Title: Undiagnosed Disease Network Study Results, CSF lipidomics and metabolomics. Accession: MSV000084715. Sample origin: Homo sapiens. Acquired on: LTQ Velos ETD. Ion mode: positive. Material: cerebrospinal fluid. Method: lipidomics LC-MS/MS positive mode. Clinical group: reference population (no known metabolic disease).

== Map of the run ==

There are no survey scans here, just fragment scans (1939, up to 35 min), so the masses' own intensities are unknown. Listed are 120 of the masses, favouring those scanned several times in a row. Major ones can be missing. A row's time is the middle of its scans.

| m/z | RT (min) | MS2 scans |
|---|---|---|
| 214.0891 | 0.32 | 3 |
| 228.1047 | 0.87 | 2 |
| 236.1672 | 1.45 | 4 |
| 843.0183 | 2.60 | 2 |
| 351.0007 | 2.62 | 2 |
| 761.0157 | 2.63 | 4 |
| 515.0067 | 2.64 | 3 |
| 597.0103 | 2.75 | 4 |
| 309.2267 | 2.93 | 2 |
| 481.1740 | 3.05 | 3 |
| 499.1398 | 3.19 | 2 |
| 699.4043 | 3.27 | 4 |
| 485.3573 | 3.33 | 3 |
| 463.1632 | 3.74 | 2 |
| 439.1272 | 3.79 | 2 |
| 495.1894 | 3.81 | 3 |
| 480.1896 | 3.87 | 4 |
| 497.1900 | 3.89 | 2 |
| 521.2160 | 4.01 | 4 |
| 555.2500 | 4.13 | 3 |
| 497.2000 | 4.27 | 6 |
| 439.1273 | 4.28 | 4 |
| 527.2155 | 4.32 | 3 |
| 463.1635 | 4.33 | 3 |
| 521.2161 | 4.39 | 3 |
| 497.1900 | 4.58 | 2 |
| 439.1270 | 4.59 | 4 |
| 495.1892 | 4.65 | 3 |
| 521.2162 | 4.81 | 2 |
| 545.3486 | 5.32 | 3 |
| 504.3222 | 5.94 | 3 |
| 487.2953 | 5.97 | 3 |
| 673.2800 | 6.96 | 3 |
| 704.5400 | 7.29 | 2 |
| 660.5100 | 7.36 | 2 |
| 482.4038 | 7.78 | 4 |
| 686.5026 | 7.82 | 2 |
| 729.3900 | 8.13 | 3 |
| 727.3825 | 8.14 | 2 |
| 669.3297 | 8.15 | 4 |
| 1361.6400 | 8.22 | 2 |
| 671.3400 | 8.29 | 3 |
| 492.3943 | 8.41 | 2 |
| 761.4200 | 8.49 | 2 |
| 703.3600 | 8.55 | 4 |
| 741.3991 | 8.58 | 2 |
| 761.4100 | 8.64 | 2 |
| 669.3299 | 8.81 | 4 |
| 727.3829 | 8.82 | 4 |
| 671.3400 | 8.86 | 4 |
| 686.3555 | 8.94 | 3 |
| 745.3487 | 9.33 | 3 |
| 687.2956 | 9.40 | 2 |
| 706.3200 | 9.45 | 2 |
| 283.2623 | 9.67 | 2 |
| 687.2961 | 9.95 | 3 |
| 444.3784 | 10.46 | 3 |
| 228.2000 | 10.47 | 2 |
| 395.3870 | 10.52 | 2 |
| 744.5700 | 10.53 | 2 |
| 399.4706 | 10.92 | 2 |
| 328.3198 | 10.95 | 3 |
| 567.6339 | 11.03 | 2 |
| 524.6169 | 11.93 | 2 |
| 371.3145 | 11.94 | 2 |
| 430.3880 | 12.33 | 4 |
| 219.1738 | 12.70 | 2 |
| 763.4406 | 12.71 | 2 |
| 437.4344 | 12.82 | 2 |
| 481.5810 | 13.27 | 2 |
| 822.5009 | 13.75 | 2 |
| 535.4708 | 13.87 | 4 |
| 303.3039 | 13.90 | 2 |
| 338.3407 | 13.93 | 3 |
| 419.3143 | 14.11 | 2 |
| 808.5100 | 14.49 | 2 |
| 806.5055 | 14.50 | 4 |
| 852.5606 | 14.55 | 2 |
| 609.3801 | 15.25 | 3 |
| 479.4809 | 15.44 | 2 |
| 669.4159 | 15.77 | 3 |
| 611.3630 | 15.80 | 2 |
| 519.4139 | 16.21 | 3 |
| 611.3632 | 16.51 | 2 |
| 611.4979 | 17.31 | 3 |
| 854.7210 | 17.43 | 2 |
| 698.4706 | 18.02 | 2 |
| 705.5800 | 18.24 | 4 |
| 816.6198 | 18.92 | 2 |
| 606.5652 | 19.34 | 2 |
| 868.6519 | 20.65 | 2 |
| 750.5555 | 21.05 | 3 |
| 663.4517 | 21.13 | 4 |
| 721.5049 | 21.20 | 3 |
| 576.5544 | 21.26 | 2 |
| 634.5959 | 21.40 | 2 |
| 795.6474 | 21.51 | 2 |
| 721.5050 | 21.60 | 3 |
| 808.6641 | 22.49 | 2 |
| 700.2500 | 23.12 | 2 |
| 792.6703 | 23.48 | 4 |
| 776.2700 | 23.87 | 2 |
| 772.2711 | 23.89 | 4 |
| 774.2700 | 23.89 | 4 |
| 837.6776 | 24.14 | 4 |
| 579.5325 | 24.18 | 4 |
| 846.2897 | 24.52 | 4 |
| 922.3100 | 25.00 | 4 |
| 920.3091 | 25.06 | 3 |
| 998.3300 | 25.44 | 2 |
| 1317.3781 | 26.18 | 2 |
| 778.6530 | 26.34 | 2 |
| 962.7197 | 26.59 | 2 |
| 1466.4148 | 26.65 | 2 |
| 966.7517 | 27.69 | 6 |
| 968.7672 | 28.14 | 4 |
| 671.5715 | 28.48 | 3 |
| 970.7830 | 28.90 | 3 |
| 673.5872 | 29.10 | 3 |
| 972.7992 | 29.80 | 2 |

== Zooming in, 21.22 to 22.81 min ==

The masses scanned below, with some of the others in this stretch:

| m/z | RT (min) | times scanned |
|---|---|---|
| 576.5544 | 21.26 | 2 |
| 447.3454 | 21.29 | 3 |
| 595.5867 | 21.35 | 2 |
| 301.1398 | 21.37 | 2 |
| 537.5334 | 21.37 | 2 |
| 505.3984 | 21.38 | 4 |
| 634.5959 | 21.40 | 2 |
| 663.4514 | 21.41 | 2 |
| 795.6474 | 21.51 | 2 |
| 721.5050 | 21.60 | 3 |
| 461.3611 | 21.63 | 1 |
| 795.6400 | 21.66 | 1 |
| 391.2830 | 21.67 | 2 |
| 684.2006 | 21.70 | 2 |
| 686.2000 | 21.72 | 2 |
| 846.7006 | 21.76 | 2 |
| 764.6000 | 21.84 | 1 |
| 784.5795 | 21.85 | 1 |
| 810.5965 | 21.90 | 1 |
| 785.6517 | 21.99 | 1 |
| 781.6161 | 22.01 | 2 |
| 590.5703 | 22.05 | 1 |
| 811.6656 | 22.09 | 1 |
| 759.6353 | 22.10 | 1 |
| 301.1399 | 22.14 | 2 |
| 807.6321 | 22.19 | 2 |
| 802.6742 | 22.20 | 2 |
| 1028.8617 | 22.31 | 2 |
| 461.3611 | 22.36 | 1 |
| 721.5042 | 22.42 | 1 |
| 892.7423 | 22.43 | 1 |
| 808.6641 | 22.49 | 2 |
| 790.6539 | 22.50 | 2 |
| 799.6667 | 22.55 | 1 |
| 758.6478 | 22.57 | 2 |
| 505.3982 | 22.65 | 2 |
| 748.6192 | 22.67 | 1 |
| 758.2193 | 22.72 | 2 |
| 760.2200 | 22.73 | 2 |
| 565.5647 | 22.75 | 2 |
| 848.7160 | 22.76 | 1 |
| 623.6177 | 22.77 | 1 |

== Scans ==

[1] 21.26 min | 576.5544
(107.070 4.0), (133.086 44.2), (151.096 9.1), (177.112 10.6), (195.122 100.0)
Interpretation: Ion C34H74NO5+, likely [M+NH4]+ of C34H70O5; structure open. Confidence 0.80.
Chance of each structure for C34H70O5 [M+NH4]+: CCCCCCCCCCCCCCCCCCCCCCCCCCOCCOCCOCCOCCO (in silico), p=15% | CCCCCCCCCCCCCOCCOCCOCCOCCOCCCCCCCCCCCCC, p=5% | other, p=80%
Peak formulas, by exact mass: 107.070 = C4H11O3+ | 151.096 = C6H15O4+ | 195.122 = C8H19O5+

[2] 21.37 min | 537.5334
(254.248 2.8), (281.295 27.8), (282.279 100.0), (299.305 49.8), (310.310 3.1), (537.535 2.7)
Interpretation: Tentatively N-[2-(hexadecanoylamino)ethyl]hexadecanamide, CCCCCCCCCCCCCCCC(=O)NCCNC(=O)CCCCCCCCCCCCCCC or a related isomer (C34H68N2O2, [M+H]+). Confidence 0.57. Class: Fatty Acyls.
Peak formulas, by exact mass: 281.295 = C18H37N2+ | 282.279 = C18H36NO+ | 299.305 = C18H39N2O+ | 537.535 = C34H69N2O2+ (precursor)

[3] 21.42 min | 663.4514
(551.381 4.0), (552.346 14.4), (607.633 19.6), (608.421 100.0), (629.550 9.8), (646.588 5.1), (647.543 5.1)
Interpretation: Ion formula C42H64O4P+; adduct and structure open. This scan alone may not settle the call.

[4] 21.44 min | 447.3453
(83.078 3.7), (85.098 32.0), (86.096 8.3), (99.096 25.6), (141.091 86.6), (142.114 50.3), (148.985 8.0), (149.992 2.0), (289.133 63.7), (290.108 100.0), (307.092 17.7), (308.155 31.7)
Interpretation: Best ion formula, uncertain: C28H47O4+. This scan alone may not settle the call. Some main peaks are unassigned, so the spectrum may be mixed.

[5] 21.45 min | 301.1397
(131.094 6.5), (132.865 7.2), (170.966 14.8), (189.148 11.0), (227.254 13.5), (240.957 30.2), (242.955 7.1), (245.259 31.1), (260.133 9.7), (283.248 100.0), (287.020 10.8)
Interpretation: Best ion formula, uncertain: C16H22NaO4+. This scan alone may not settle the call.

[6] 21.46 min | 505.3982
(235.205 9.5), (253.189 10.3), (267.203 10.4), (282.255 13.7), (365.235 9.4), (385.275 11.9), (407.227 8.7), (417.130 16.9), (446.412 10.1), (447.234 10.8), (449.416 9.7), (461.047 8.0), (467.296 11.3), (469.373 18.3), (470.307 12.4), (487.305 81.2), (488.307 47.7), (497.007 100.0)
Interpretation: Best ion formula, uncertain: C30H53N2O4+. This scan alone may not settle the call.

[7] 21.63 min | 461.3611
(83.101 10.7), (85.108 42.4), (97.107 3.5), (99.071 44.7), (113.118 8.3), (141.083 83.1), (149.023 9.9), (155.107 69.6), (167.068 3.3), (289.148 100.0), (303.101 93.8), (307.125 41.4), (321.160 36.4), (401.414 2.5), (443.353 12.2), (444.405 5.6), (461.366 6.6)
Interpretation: Best ion formula, uncertain: C29H49O4+. This scan alone may not settle the call. Some main peaks are unassigned, so the spectrum may be mixed.

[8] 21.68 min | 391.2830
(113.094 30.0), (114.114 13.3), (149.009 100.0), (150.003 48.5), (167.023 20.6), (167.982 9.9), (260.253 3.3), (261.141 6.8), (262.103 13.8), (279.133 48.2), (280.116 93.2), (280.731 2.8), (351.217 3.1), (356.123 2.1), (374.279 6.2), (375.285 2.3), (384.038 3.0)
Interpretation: Ion formula C24H39O4+; adduct and structure open. This scan alone may not settle the call. Some main peaks are unassigned, so the spectrum may be mixed.

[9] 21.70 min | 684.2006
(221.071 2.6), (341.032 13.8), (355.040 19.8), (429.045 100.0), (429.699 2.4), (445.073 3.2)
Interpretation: Reads as siloxane background ion. This scan alone may not settle the call. Confidence 0.93.

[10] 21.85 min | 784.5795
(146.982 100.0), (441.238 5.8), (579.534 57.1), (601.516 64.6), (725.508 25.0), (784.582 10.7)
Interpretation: Best ion formula, uncertain: C42H84NNaO8P+. Confidence 0.63. Class: Glycerophospholipids.
Peak formulas, by exact mass: 146.982 = C2H5NaO4P+ | 441.238 = C21H39NaO6P+ | 725.508 = C39H75NaO8P+ | 784.582 = C42H84NNaO8P+ (precursor)

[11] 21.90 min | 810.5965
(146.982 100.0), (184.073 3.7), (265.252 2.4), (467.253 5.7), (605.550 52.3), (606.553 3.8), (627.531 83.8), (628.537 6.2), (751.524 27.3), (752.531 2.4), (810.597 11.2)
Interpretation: Ion formula C44H86NNaO8P+; adduct and structure open. This scan alone may not settle the call. Confidence 0.92.
Peak formulas, by exact mass: 146.982 = C2H5NaO4P+ | 467.253 = C23H41NaO6P+ | 751.524 = C41H77NaO8P+ | 810.597 = C44H86NNaO8P+ (precursor)

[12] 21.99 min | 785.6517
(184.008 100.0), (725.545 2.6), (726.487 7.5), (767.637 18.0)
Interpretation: Best ion formula, uncertain: C45H90N2O6P+. Confidence 0.66.
Peak formulas, by exact mass: 767.637 = C45H88N2O5P+

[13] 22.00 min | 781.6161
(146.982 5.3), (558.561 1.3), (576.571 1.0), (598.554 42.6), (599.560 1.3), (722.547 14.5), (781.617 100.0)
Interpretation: Ion C43H87N2NaO6P+, likely [M+Na]+ of C43H87N2O6P; structure open. Confidence 0.95. Class: Sphingolipids.
Peak formulas, by exact mass: 722.547 = C40H78NNaO6P+ | 781.617 = C43H87N2NaO6P+ (precursor)

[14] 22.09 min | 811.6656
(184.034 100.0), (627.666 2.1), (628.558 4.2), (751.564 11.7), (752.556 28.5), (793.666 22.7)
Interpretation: Best ion formula, uncertain: C47H92N2O6P+. This scan alone may not settle the call. Some main peaks are unassigned, so the spectrum may be mixed.

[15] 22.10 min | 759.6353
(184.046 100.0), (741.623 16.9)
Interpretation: Probably PE-Cer 41:1;O2, C43H87N2O6P, as [M+H]+. This scan alone may not settle the call. Confidence 0.74.
Peak formulas, by exact mass: 741.623 = C43H86N2O5P+

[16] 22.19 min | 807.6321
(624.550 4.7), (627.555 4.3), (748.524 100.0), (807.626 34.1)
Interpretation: Ion formula C45H89N2NaO6P+; adduct and structure open. This scan alone may not settle the call. Some main peaks are unassigned, so the spectrum may be mixed.

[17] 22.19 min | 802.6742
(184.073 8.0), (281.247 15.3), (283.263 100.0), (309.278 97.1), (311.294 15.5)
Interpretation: Best ion formula, uncertain: C46H92NO9+. Confidence 0.71.
Chance of each structure for C46H88O9 [M+NH4]+: CCCCCCCCC=CCCCCCCCC(=O)OCCOCCOCCOCCOCCOCCOC(=O)CCCCCCCCCCCCCCC (in silico), p=19% | other, p=81%
Peak formulas, by exact mass: 281.247 = C18H33O2+ | 283.263 = C18H35O2+ | 309.278 = C20H37O2+ | 311.294 = C20H39O2+

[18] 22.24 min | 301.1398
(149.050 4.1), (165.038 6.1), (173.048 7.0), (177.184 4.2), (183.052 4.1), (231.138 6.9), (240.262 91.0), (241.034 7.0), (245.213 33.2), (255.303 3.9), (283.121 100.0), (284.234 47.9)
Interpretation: Ion formula C16H22NaO4+; adduct and structure open. This ion alone may not settle the call.

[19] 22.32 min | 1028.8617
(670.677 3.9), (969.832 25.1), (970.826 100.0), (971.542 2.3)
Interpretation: Best ion formula, uncertain: C67H114NO6+. This scan alone may not settle the call. Confidence 0.74.
Peak formulas, by exact mass: 969.832 = C65H109O5+ | 970.826 = C64H108NO5+

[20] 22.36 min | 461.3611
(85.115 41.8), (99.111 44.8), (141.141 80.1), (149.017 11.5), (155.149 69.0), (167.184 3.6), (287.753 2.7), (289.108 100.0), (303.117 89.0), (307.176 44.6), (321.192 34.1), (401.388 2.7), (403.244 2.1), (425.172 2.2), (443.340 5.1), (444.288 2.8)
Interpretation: Best ion formula, uncertain: C29H49O4+. This scan alone may not settle the call. Some main peaks are unassigned, so the spectrum may be mixed.

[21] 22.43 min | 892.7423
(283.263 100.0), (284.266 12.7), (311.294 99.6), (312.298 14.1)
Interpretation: [M+NH4]+ of C50H98O11; probably CCCCCCCCCCCCCCCCCC(=O)OCCOCCOCCOCCOCCOCCOCCOCCOC(=O)CCCCCCCCCCCCCCC or a near isomer. Confidence 0.75. Class: Glycerolipids.
Peak formulas, by exact mass: 283.263 = C18H35O2+ | 311.294 = C20H39O2+

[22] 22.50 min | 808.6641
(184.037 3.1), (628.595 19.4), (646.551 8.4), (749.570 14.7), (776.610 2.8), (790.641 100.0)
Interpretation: Ion formula C48H90NO8+; adduct and structure open. Some main peaks are unassigned, so the spectrum may be mixed.

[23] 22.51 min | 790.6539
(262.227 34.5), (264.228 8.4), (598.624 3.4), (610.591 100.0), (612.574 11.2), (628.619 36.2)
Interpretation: Probably HexCer 42:3;O2, C48H89NO8, as [M+H-H2O]+. Confidence 0.86.
Peak formulas, by exact mass: 610.591 = C42H76NO+ | 612.574 = C41H74NO2+ | 628.619 = C39H82NO4+

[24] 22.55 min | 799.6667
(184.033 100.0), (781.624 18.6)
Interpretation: Ion C46H92N2O6P+, likely [M+H]+ of C46H91N2O6P; structure open. This scan alone may not settle the call. Confidence 0.73.

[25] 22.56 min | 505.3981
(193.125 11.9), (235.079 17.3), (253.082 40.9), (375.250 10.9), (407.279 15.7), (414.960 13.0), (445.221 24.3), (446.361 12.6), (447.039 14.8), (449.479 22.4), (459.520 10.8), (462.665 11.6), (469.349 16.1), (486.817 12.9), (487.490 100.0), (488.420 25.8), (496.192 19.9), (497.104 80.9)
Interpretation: Best ion formula, uncertain: C30H53N2O4+. This scan alone may not settle the call. Some main peaks are unassigned, so the spectrum may be mixed.

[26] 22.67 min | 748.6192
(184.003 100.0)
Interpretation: Best ion formula, uncertain: C42H87NO7P+. This scan alone may not settle the call.

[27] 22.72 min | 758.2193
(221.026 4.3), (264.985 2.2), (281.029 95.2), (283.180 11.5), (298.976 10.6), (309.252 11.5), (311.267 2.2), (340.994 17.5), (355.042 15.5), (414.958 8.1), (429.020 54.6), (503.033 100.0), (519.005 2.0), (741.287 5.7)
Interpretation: Reads as siloxane background ion. This scan alone may not settle the call. Confidence 0.93.

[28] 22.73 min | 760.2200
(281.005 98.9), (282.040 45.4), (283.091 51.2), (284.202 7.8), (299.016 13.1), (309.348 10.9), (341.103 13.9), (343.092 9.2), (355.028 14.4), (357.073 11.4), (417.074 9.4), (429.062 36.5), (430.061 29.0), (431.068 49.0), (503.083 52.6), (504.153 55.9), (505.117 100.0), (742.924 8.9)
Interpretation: Reads as siloxane background ion. This scan alone may not settle the call. Confidence 0.93.

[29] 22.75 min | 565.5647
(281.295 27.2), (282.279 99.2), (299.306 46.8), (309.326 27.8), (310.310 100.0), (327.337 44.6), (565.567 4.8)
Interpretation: [M+H]+ of C36H72N2O2; probably N-[2-(hexadecanoylamino)ethyl]octadecanamide, CCCCCCCCCCCCCCCCCC(=O)NCCNC(=O)CCCCCCCCCCCCCCC or a near isomer. Confidence 0.73. Class: Fatty Acyls.
Peak formulas, by exact mass: 281.295 = C18H37N2+ | 282.279 = C18H36NO+ | 299.306 = C18H39N2O+ | 309.326 = C20H41N2+ | 310.310 = C20H40NO+ | 327.337 = C20H43N2O+ | 565.567 = C36H73N2O2+ (precursor)

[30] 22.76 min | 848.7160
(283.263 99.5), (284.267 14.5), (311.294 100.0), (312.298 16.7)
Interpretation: [M+NH4]+ of C48H94O10; probably CCCCCCCCCCCCCCCCCC(=O)OCCOCCOCCOCCOCCOCCOCCOC(=O)CCCCCCCCCCCCCCC or a near isomer. Confidence 0.75. Class: Glycerolipids.
Peak formulas, by exact mass: 283.263 = C18H35O2+ | 311.294 = C20H39O2+

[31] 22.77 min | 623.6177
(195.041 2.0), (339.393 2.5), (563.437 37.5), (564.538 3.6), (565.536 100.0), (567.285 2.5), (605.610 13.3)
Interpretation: Reads as inorganic or metal-containing ion. This scan alone may not settle the call. Confidence 0.78.

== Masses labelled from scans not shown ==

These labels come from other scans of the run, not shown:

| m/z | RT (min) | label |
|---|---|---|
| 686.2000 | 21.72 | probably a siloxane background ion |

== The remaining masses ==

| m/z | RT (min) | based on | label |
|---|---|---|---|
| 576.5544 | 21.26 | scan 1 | probably C34H70O5 [M+NH4]+ |
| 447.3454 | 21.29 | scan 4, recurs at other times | tentatively C28H47O4+ (the spectrum may be mixed) (perhaps background, or a peak's tail) |
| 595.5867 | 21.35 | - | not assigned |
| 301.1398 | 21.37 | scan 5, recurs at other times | tentatively C16H22NaO4+ (perhaps background, or a peak's tail) |
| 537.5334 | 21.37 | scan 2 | tentatively N-[2-(hexadecanoylamino)ethyl]hexadecanamide or an isomer, C34H68N2O2 [M+H]+, usually a lab contaminant |
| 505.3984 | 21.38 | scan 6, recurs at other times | tentatively C30H53N2O4+ (perhaps background, or a peak's tail) |
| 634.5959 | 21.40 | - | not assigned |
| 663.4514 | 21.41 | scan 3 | probably C42H64O4P+ |
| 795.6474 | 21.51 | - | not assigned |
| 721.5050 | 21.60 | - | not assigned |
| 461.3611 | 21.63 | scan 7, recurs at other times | tentatively C29H49O4+ (the spectrum may be mixed) (perhaps background, or a peak's tail) |
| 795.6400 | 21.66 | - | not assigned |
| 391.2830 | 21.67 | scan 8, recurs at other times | probably C24H39O4+ (the spectrum may be mixed) (perhaps background, or a peak's tail) |
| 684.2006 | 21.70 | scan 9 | probably a siloxane background ion |
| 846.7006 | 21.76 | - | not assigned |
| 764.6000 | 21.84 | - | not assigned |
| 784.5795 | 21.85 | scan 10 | tentatively C42H84NNaO8P+ |
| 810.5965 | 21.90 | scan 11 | probably C44H86NNaO8P+ |
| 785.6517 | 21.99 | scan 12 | tentatively C45H90N2O6P+ |
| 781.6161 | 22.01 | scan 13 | probably C43H87N2O6P [M+Na]+ |
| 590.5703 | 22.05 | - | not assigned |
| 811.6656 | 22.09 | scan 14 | tentatively C47H92N2O6P+ (the spectrum may be mixed) |
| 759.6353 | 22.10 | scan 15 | likely PE-Cer 41:1;O2, C43H87N2O6P [M+H]+ |
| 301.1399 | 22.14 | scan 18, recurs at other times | probably C16H22NaO4+ (perhaps background, or a peak's tail) |
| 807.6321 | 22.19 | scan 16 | probably C45H89N2NaO6P+ (the spectrum may be mixed) |
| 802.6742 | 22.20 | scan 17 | tentatively C46H92NO9+ |
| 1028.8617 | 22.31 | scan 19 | tentatively C67H114NO6+ |
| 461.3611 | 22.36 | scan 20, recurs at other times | tentatively C29H49O4+ (the spectrum may be mixed) (perhaps background, or a peak's tail) |
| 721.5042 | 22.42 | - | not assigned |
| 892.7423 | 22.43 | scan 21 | likely CCCCCCCCCCCCCCCCCC(=O)OCCOCCOCCOCCOCCOCCOCCOCCOC(=O)CCCCCCCCCCCCCCC or an isomer, C50H98O11 [M+NH4]+, usually a lab contaminant |
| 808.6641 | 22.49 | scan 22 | probably C48H90NO8+ (the spectrum may be mixed) |
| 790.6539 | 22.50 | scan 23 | likely HexCer 42:3;O2, C48H89NO8 [M+H-H2O]+ |
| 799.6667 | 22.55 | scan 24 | probably C46H91N2O6P [M+H]+ |
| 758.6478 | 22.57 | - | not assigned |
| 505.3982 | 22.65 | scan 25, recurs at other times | tentatively C30H53N2O4+ (the spectrum may be mixed) (perhaps background, or a peak's tail) |
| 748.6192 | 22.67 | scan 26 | tentatively C42H87NO7P+ |
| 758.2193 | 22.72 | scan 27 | probably a siloxane background ion |
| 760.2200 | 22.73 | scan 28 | probably a siloxane background ion |
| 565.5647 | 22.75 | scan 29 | likely N-[2-(hexadecanoylamino)ethyl]octadecanamide or an isomer, C36H72N2O2 [M+H]+, usually a lab contaminant |
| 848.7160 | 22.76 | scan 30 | likely CCCCCCCCCCCCCCCCCC(=O)OCCOCCOCCOCCOCCOCCOCCOC(=O)CCCCCCCCCCCCCCC or an isomer, C48H94O10 [M+NH4]+, usually a lab contaminant |
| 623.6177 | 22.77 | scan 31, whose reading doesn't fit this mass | not assigned |